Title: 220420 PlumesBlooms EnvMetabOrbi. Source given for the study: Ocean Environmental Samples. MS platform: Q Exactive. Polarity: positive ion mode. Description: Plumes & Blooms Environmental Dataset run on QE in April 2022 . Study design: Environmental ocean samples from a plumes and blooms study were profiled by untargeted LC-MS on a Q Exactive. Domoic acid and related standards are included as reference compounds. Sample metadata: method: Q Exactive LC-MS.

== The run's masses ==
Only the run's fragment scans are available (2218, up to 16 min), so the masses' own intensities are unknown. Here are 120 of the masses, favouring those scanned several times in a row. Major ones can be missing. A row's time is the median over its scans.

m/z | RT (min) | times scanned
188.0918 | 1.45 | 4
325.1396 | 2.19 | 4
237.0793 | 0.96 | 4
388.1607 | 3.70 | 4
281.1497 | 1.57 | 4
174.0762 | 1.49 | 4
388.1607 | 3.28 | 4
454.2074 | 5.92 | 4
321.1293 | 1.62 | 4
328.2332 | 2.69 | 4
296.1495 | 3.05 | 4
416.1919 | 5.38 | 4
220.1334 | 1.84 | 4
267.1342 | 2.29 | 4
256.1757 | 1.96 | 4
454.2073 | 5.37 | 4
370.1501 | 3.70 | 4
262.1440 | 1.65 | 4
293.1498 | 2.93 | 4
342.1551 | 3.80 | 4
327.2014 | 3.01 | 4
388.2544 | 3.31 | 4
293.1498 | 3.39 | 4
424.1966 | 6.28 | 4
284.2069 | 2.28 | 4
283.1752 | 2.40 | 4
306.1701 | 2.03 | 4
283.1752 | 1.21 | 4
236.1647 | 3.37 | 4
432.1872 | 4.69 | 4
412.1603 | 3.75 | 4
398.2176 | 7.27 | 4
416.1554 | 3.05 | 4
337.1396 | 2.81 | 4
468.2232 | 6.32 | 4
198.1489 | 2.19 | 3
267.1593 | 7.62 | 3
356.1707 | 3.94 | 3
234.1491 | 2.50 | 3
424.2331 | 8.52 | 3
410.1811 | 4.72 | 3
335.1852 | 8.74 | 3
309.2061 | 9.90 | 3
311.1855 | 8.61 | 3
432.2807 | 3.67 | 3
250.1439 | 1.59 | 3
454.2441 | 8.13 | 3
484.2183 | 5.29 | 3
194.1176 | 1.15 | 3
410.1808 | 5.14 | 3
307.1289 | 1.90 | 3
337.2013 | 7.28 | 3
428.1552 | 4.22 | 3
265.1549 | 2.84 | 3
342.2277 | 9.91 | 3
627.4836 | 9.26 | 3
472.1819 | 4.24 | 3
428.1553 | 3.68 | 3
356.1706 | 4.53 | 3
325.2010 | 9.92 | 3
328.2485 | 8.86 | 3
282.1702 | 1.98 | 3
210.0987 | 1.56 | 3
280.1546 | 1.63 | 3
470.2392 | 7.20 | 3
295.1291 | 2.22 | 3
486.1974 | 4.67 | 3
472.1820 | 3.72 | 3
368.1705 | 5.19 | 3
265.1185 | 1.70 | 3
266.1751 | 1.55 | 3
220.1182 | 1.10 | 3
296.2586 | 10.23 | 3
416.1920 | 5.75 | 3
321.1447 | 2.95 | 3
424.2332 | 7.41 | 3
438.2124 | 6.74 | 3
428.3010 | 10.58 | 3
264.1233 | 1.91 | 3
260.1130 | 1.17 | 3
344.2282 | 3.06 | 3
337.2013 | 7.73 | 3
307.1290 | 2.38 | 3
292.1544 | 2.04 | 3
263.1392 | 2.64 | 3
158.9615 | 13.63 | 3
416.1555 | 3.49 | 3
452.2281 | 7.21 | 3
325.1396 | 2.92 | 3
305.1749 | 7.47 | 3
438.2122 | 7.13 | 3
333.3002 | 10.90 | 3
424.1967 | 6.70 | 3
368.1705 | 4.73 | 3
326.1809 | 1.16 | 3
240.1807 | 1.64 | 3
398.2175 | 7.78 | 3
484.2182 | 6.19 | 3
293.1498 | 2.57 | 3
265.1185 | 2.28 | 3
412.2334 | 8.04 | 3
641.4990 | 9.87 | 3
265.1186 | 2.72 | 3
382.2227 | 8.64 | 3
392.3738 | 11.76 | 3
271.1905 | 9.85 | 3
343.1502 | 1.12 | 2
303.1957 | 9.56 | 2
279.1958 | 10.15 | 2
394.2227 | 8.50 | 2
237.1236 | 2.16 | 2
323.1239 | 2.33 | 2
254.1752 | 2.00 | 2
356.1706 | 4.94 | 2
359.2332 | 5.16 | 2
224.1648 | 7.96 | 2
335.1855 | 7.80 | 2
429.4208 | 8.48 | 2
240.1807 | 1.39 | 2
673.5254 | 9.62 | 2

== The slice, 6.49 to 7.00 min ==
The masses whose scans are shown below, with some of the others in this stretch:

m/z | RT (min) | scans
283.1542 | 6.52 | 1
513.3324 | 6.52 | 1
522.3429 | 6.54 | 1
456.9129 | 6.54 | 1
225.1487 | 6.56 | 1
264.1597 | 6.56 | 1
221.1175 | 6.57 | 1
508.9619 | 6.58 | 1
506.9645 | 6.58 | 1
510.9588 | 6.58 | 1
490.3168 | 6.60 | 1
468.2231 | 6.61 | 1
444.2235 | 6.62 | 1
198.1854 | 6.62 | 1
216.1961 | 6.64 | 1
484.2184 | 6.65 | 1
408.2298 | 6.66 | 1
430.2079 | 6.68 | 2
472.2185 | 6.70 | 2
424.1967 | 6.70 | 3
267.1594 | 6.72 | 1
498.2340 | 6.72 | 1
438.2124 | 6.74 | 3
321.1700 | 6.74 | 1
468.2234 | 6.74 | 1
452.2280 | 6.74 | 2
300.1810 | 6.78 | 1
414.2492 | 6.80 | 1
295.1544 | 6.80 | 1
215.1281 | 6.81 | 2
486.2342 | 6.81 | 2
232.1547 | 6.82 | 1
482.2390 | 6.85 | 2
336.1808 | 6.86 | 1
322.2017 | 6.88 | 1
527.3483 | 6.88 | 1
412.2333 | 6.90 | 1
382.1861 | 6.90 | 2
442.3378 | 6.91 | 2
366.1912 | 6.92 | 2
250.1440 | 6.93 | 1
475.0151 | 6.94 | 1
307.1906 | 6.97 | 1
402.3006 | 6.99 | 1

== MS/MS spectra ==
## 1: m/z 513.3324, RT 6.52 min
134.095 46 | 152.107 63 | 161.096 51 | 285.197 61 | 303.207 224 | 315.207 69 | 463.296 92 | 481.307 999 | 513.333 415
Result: Likely formula C30H44N2O5 ([M+H]+, ion C30H45N2O5+).
Peaks:
- 513.333: C30H45N2O5+ precursor
- 481.307: C29H41N2O4+
- 463.296: C29H39N2O3+
- 315.207: C19H27N2O2+
- 303.207: C18H27N2O2+
- 285.197: C18H25N2O+
- 161.096: C11H13O+
- 152.107: C9H14NO+

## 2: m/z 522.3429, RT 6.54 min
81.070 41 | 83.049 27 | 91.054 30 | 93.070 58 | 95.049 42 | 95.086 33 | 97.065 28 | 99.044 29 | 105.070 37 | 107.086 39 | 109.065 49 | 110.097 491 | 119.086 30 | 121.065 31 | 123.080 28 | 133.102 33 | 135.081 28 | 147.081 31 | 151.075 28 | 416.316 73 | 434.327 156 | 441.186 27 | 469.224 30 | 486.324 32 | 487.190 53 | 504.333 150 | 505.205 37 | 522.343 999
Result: The ion is C29H48NO7+.
Peaks:
- 522.343: C29H48NO7+ precursor
- 504.333: C29H46NO6+
- 434.327: C26H44NO4+
- 416.316: C26H42NO3+
- 151.075: C9H11O2+
- 147.081: C10H11O+
- 135.081: C9H11O+
- 133.102: C10H13+
- 123.080: C8H11O+
- 121.065: C8H9O+
- 119.086: C9H11+
- 110.097: C7H12N+
- 109.065: C7H9O+
- 107.086: C8H11+
- 105.070: C8H9+
- 99.044: C5H7O2+
- 97.065: C6H9O+
- 95.086: C7H11+
- 95.049: C6H7O+
- 93.070: C7H9+
- 91.054: C7H7+
- 83.049: C5H7O+
- 81.070: C6H9+

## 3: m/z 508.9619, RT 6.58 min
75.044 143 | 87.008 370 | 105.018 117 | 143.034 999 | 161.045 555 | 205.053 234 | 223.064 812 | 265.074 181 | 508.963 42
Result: Fragments with one fitting formula: 161.045 C6H9O5+, 143.034 C6H7O4+, 105.018 C3H5O4+, 87.008 C3H3O3+, 75.044 C3H7O2+.

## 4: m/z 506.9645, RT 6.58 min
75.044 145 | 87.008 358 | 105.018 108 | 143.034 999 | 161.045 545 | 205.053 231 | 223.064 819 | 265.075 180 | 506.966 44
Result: Fragments with one fitting formula: 161.045 C6H9O5+, 143.034 C6H7O4+, 105.018 C3H5O4+, 87.008 C3H3O3+, 75.044 C3H7O2+.

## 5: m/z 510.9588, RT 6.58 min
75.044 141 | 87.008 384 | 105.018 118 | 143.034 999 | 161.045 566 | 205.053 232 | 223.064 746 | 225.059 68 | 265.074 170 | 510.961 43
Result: Fragments with one fitting formula: 161.045 C6H9O5+, 143.034 C6H7O4+, 105.018 C3H5O4+, 87.008 C3H3O3+, 75.044 C3H7O2+.

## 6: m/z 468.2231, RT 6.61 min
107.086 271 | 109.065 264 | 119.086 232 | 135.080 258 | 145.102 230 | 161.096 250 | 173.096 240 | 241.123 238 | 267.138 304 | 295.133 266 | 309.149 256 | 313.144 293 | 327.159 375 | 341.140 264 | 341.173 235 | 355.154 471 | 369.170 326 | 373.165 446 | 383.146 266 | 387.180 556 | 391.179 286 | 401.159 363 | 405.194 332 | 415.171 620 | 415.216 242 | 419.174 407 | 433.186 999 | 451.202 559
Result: Likely formula C23H30O9 ([M+NH4]+, ion C23H34NO9+).
Peaks:
- 433.186: C23H29O8+
- 401.159: C22H25O7+
- 387.180: C22H27O6+
- 373.165: C21H25O6+
- 369.170: C22H25O5+
- 355.154: C21H23O5+
- 327.159: C20H23O4+
- 309.149: C20H21O3+
- 241.123: C16H17O2+
- 173.096: C12H13O+
- 161.096: C11H13O+
- 145.102: C11H13+
- 135.080: C9H11O+
- 119.086: C9H11+
- 109.065: C7H9O+
- 107.086: C8H11+

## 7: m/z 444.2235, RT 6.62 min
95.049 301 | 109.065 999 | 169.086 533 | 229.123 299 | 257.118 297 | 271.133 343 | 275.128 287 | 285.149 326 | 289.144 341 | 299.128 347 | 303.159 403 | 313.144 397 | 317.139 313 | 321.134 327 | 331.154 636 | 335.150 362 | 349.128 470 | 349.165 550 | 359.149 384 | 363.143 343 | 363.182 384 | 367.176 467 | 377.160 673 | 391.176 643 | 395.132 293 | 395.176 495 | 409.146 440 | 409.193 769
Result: Likely formula C21H30O9 ([M+NH4]+, ion C21H34NO9+).
Peaks:
- 391.176: C21H27O7+
- 377.160: C20H25O7+
- 367.176: C19H27O7+
- 363.182: C20H27O6+
- 363.143: C19H23O7+
- 359.149: C20H23O6+
- 349.165: C19H25O6+
- 349.128: C18H21O7+
- 335.150: C18H23O6+
- 331.154: C19H23O5+
- 317.139: C18H21O5+
- 313.144: C19H21O4+
- 303.159: C18H23O4+
- 299.128: C18H19O4+
- 285.149: C18H21O3+
- 229.123: C15H17O2+
- 169.086: C9H13O3+
- 109.065: C7H9O+
- 95.049: C6H7O+

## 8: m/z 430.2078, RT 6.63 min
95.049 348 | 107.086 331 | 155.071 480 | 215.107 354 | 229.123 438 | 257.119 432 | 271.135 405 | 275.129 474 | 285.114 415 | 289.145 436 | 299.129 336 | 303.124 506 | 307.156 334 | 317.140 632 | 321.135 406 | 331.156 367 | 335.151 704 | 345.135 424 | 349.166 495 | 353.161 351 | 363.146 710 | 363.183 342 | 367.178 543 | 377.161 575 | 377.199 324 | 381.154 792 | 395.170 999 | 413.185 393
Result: Likely formula C20H28O9 ([M+NH4]+, ion C20H32NO9+).

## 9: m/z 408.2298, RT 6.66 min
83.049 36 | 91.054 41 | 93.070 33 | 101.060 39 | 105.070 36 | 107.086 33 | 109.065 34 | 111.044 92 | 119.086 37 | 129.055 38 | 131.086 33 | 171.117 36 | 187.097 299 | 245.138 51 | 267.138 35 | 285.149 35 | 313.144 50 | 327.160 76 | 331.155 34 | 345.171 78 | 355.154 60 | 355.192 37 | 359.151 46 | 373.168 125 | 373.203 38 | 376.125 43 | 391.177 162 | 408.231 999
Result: Fragments with one fitting formula: 171.117 C13H15+, 131.086 C10H11+, 129.055 C6H9O3+, 119.086 C9H11+, 111.044 C6H7O2+, 109.065 C7H9O+, 107.086 C8H11+, 105.070 C8H9+, 101.060 C5H9O2+, 93.070 C7H9+, 91.054 C7H7+, 83.049 C5H7O+.

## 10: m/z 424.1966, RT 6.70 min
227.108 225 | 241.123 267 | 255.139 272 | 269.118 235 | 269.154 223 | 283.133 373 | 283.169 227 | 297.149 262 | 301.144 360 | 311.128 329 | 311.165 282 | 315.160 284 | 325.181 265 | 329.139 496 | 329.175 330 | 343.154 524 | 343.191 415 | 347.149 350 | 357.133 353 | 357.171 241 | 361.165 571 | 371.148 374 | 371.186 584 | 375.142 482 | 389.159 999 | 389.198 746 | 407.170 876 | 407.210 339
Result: Likely formula C21H26O8 ([M+NH4]+, ion C21H30NO8+).
Peaks:
- 407.170: C21H27O8+
- 371.148: C21H23O6+
- 361.165: C20H25O6+
- 357.133: C20H21O6+
- 347.149: C19H23O6+
- 343.154: C20H23O5+
- 329.175: C20H25O4+
- 329.139: C19H21O5+
- 315.160: C19H23O4+
- 311.165: C20H23O3+
- 311.128: C19H19O4+
- 301.144: C18H21O4+
- 297.149: C19H21O3+
- 283.169: C19H23O2+
- 283.133: C18H19O3+
- 269.154: C18H21O2+
- 255.139: C17H19O2+
- 241.123: C16H17O2+
- 227.108: C15H15O2+

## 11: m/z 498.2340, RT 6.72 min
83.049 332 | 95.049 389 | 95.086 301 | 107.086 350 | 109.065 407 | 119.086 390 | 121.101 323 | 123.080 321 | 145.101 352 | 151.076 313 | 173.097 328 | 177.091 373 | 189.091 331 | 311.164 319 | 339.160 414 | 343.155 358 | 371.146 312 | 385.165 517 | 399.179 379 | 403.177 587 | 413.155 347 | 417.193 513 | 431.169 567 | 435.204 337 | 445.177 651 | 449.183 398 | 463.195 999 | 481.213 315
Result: The ion is C24H36NO10+.
Peaks:
- 463.195: C24H31O9+
- 431.169: C23H27O8+
- 385.165: C22H25O6+
- 339.160: C21H23O4+
- 189.091: C12H13O2+
- 177.091: C11H13O2+
- 173.097: C12H13O+
- 151.076: C9H11O2+
- 145.101: C11H13+
- 123.080: C8H11O+
- 121.101: C9H13+
- 119.086: C9H11+
- 109.065: C7H9O+
- 107.086: C8H11+
- 95.086: C7H11+
- 95.049: C6H7O+
- 83.049: C5H7O+

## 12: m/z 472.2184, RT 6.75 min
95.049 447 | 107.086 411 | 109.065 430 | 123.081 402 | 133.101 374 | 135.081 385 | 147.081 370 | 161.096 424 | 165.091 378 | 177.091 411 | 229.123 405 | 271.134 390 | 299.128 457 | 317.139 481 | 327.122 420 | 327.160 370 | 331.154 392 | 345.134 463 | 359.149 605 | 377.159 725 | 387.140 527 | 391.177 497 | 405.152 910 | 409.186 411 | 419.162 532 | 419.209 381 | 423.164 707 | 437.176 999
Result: Likely formula C22H30O10 ([M+NH4]+, ion C22H34NO10+).
Peaks:
- 423.164: C21H27O9+
- 409.186: C21H29O8+
- 377.159: C20H25O7+
- 359.149: C20H23O6+
- 345.134: C19H21O6+
- 331.154: C19H23O5+
- 327.160: C20H23O4+
- 327.122: C19H19O5+
- 229.123: C15H17O2+
- 177.091: C11H13O2+
- 165.091: C10H13O2+
- 161.096: C11H13O+
- 147.081: C10H11O+
- 135.081: C9H11O+
- 133.101: C10H13+
- 123.081: C8H11O+
- 109.065: C7H9O+
- 107.086: C8H11+
- 95.049: C6H7O+

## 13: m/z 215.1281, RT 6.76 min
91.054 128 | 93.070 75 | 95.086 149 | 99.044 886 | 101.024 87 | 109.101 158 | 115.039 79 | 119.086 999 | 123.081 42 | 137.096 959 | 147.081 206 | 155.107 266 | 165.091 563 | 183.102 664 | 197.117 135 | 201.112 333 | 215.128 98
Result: The ion is C11H19O4+.
Peaks:
- 215.128: C11H19O4+ precursor
- 201.112: C10H17O4+
- 197.117: C11H17O3+
- 183.102: C10H15O3+
- 165.091: C10H13O2+
- 155.107: C9H15O2+
- 147.081: C10H11O+
- 137.096: C9H13O+
- 123.081: C8H11O+
- 119.086: C9H11+
- 115.039: C5H7O3+
- 109.101: C8H13+
- 101.024: C4H5O3+
- 99.044: C5H7O2+
- 95.086: C7H11+
- 93.070: C7H9+
- 91.054: C7H7+

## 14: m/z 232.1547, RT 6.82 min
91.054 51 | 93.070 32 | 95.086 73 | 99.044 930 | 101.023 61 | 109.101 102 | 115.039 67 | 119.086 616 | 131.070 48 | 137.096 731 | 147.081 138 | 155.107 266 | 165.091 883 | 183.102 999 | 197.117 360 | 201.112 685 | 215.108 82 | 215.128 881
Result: The ion is C11H22NO4+. Class: Keto acids and derivatives.
Peaks:
- 215.128: C11H19O4+
- 201.112: C10H17O4+
- 197.117: C11H17O3+
- 183.102: C10H15O3+
- 165.091: C10H13O2+
- 155.107: C9H15O2+
- 147.081: C10H11O+
- 137.096: C9H13O+
- 131.070: C6H11O3+
- 119.086: C9H11+
- 115.039: C5H7O3+
- 109.101: C8H13+
- 101.023: C4H5O3+
- 99.044: C5H7O2+
- 95.086: C7H11+
- 91.054: C7H7+

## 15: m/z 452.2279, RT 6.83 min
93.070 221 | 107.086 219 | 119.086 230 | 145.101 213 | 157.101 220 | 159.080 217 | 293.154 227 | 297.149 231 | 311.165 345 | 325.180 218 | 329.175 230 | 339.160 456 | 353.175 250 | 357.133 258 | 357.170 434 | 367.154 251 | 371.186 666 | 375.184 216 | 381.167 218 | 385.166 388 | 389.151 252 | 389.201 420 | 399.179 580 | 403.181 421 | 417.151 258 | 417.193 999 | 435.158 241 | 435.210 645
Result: Likely formula C23H30O8 ([M+NH4]+, ion C23H34NO8+).
Peaks:
- 371.186: C22H27O5+
- 367.154: C22H23O5+
- 357.170: C21H25O5+
- 357.133: C20H21O6+
- 353.175: C22H25O4+
- 339.160: C21H23O4+
- 329.175: C20H25O4+
- 325.180: C21H25O3+
- 311.165: C20H23O3+
- 293.154: C20H21O2+
- 159.080: C11H11O+
- 157.101: C12H13+
- 145.101: C11H13+
- 119.086: C9H11+
- 107.086: C8H11+
- 93.070: C7H9+

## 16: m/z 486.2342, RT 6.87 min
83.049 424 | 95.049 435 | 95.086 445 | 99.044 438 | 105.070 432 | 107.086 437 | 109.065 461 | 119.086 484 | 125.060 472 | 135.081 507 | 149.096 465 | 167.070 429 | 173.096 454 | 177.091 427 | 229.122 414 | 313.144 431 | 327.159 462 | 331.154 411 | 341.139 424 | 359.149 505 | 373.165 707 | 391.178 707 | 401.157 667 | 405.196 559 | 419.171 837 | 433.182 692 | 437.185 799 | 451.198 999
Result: Likely formula C23H32O10 ([M+NH4]+, ion C23H36NO10+).
Peaks:
- 451.198: C23H31O9+
- 419.171: C22H27O8+
- 373.165: C21H25O6+
- 359.149: C20H23O6+
- 341.139: C20H21O5+
- 327.159: C20H23O4+
- 229.122: C15H17O2+
- 177.091: C11H13O2+
- 173.096: C12H13O+
- 167.070: C9H11O3+
- 149.096: C10H13O+
- 135.081: C9H11O+
- 125.060: C7H9O2+
- 119.086: C9H11+
- 109.065: C7H9O+
- 107.086: C8H11+
- 105.070: C8H9+
- 99.044: C5H7O2+
- 95.086: C7H11+
- 95.049: C6H7O+
- 83.049: C5H7O+

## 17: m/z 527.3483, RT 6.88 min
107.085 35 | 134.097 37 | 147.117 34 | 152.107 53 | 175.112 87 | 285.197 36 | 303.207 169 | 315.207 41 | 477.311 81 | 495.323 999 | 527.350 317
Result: Likely formula C31H46N2O5 ([M+H]+, ion C31H47N2O5+).
Peaks:
- 527.350: C31H47N2O5+ precursor
- 495.323: C30H43N2O4+
- 477.311: C30H41N2O3+
- 315.207: C19H27N2O2+
- 303.207: C18H27N2O2+
- 175.112: C12H15O+
- 152.107: C9H14NO+

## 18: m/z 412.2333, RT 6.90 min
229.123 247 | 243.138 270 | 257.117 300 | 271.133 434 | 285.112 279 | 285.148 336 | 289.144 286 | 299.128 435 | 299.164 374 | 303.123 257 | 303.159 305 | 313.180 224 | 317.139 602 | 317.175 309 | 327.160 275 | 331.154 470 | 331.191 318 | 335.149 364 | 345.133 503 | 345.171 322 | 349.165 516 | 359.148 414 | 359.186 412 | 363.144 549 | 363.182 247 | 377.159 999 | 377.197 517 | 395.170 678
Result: Likely formula C21H30O7 ([M+NH4]+, ion C21H34NO7+).
Peaks:
- 377.197: C21H29O6+
- 363.182: C20H27O6+
- 359.186: C21H27O5+
- 349.165: C19H25O6+
- 345.171: C20H25O5+
- 335.149: C18H23O6+
- 331.191: C20H27O4+
- 331.154: C19H23O5+
- 327.160: C20H23O4+
- 317.175: C19H25O4+
- 317.139: C18H21O5+
- 313.180: C20H25O3+
- 303.159: C18H23O4+
- 299.164: C19H23O3+
- 299.128: C18H19O4+
- 285.148: C18H21O3+

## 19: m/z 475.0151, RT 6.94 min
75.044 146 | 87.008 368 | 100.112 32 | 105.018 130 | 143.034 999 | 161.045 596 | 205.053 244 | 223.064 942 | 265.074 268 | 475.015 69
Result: Reads as metal adduct ion.

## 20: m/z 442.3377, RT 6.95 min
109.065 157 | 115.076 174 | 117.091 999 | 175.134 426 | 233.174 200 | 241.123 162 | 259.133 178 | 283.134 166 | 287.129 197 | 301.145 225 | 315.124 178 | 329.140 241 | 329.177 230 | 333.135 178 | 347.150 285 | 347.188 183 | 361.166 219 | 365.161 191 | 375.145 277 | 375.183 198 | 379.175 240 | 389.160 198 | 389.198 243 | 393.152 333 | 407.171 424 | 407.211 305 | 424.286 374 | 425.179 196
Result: [M+NH4]+ of C21H44O8; probably PPG (7), CC(O)COC(C)COC(C)COC(C)COC(C)COC(C)COC(C)CO or a near isomer. Some main peaks are unassigned, so the spectrum may be mixed.

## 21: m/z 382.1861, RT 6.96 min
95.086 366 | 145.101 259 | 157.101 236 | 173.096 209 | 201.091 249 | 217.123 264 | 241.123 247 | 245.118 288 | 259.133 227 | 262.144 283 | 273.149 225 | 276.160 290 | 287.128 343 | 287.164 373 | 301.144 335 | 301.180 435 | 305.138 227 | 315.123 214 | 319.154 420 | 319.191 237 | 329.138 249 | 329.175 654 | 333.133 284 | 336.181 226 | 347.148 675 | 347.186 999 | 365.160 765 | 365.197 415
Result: The ion is C19H28NO7+.
Peaks:
- 365.160: C19H25O7+
- 347.148: C19H23O6+
- 336.181: C18H26NO5+
- 333.133: C18H21O6+
- 329.138: C19H21O5+
- 319.154: C18H23O5+
- 315.123: C18H19O5+
- 305.138: C17H21O5+
- 301.144: C18H21O4+
- 287.164: C18H23O3+
- 287.128: C17H19O4+
- 276.160: C16H22NO3+
- 273.149: C17H21O3+
- 262.144: C15H20NO3+
- 259.133: C16H19O3+
- 245.118: C15H17O3+
- 241.123: C16H17O2+
- 217.123: C14H17O2+
- 201.091: C13H13O2+
- 173.096: C12H13O+
- 157.101: C12H13+
- 145.101: C11H13+
- 95.086: C7H11+

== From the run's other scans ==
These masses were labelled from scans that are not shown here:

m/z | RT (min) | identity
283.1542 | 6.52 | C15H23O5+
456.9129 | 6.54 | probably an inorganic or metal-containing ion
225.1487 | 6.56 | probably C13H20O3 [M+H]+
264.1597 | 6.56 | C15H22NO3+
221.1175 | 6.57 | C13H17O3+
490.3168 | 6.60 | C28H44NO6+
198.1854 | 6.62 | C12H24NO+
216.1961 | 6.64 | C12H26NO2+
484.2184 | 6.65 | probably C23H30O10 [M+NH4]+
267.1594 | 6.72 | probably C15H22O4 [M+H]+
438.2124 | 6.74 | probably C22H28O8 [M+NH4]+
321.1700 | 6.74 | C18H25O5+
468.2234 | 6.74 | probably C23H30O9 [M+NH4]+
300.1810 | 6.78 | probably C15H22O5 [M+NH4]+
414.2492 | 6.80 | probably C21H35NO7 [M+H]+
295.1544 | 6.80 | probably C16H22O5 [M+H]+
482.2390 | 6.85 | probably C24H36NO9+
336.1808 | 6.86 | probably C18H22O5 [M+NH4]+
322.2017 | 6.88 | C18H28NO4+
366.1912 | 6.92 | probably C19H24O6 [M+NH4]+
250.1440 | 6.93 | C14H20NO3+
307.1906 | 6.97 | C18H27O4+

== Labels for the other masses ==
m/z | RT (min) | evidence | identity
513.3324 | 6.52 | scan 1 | probably C30H44N2O5 [M+H]+
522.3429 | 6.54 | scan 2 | C29H48NO7+
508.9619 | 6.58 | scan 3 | unknown
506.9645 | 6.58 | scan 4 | unknown
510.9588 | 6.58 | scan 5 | unknown
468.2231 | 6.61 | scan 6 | probably C23H30O9 [M+NH4]+
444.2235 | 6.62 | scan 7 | probably C21H30O9 [M+NH4]+
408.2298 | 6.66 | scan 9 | unknown
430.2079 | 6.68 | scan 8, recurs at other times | probably C20H28O9 [M+NH4]+ (perhaps background, or a peak's tail)
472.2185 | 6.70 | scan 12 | probably C22H30O10 [M+NH4]+
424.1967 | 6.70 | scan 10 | probably C21H26O8 [M+NH4]+
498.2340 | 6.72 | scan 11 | C24H36NO10+
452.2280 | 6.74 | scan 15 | probably C23H30O8 [M+NH4]+
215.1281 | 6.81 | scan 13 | C11H19O4+
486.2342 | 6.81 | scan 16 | probably C23H32O10 [M+NH4]+
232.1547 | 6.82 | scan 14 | C11H22NO4+
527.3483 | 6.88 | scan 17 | probably C31H46N2O5 [M+H]+
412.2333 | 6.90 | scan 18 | probably C21H30O7 [M+NH4]+
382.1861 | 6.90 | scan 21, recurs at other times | C19H28NO7+ (perhaps background, or a peak's tail)
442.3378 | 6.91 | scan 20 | likely PPG (7) or an isomer, C21H44O8 [M+NH4]+ (the spectrum may be mixed), usually a lab contaminant
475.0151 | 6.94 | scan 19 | probably a metal adduct ion
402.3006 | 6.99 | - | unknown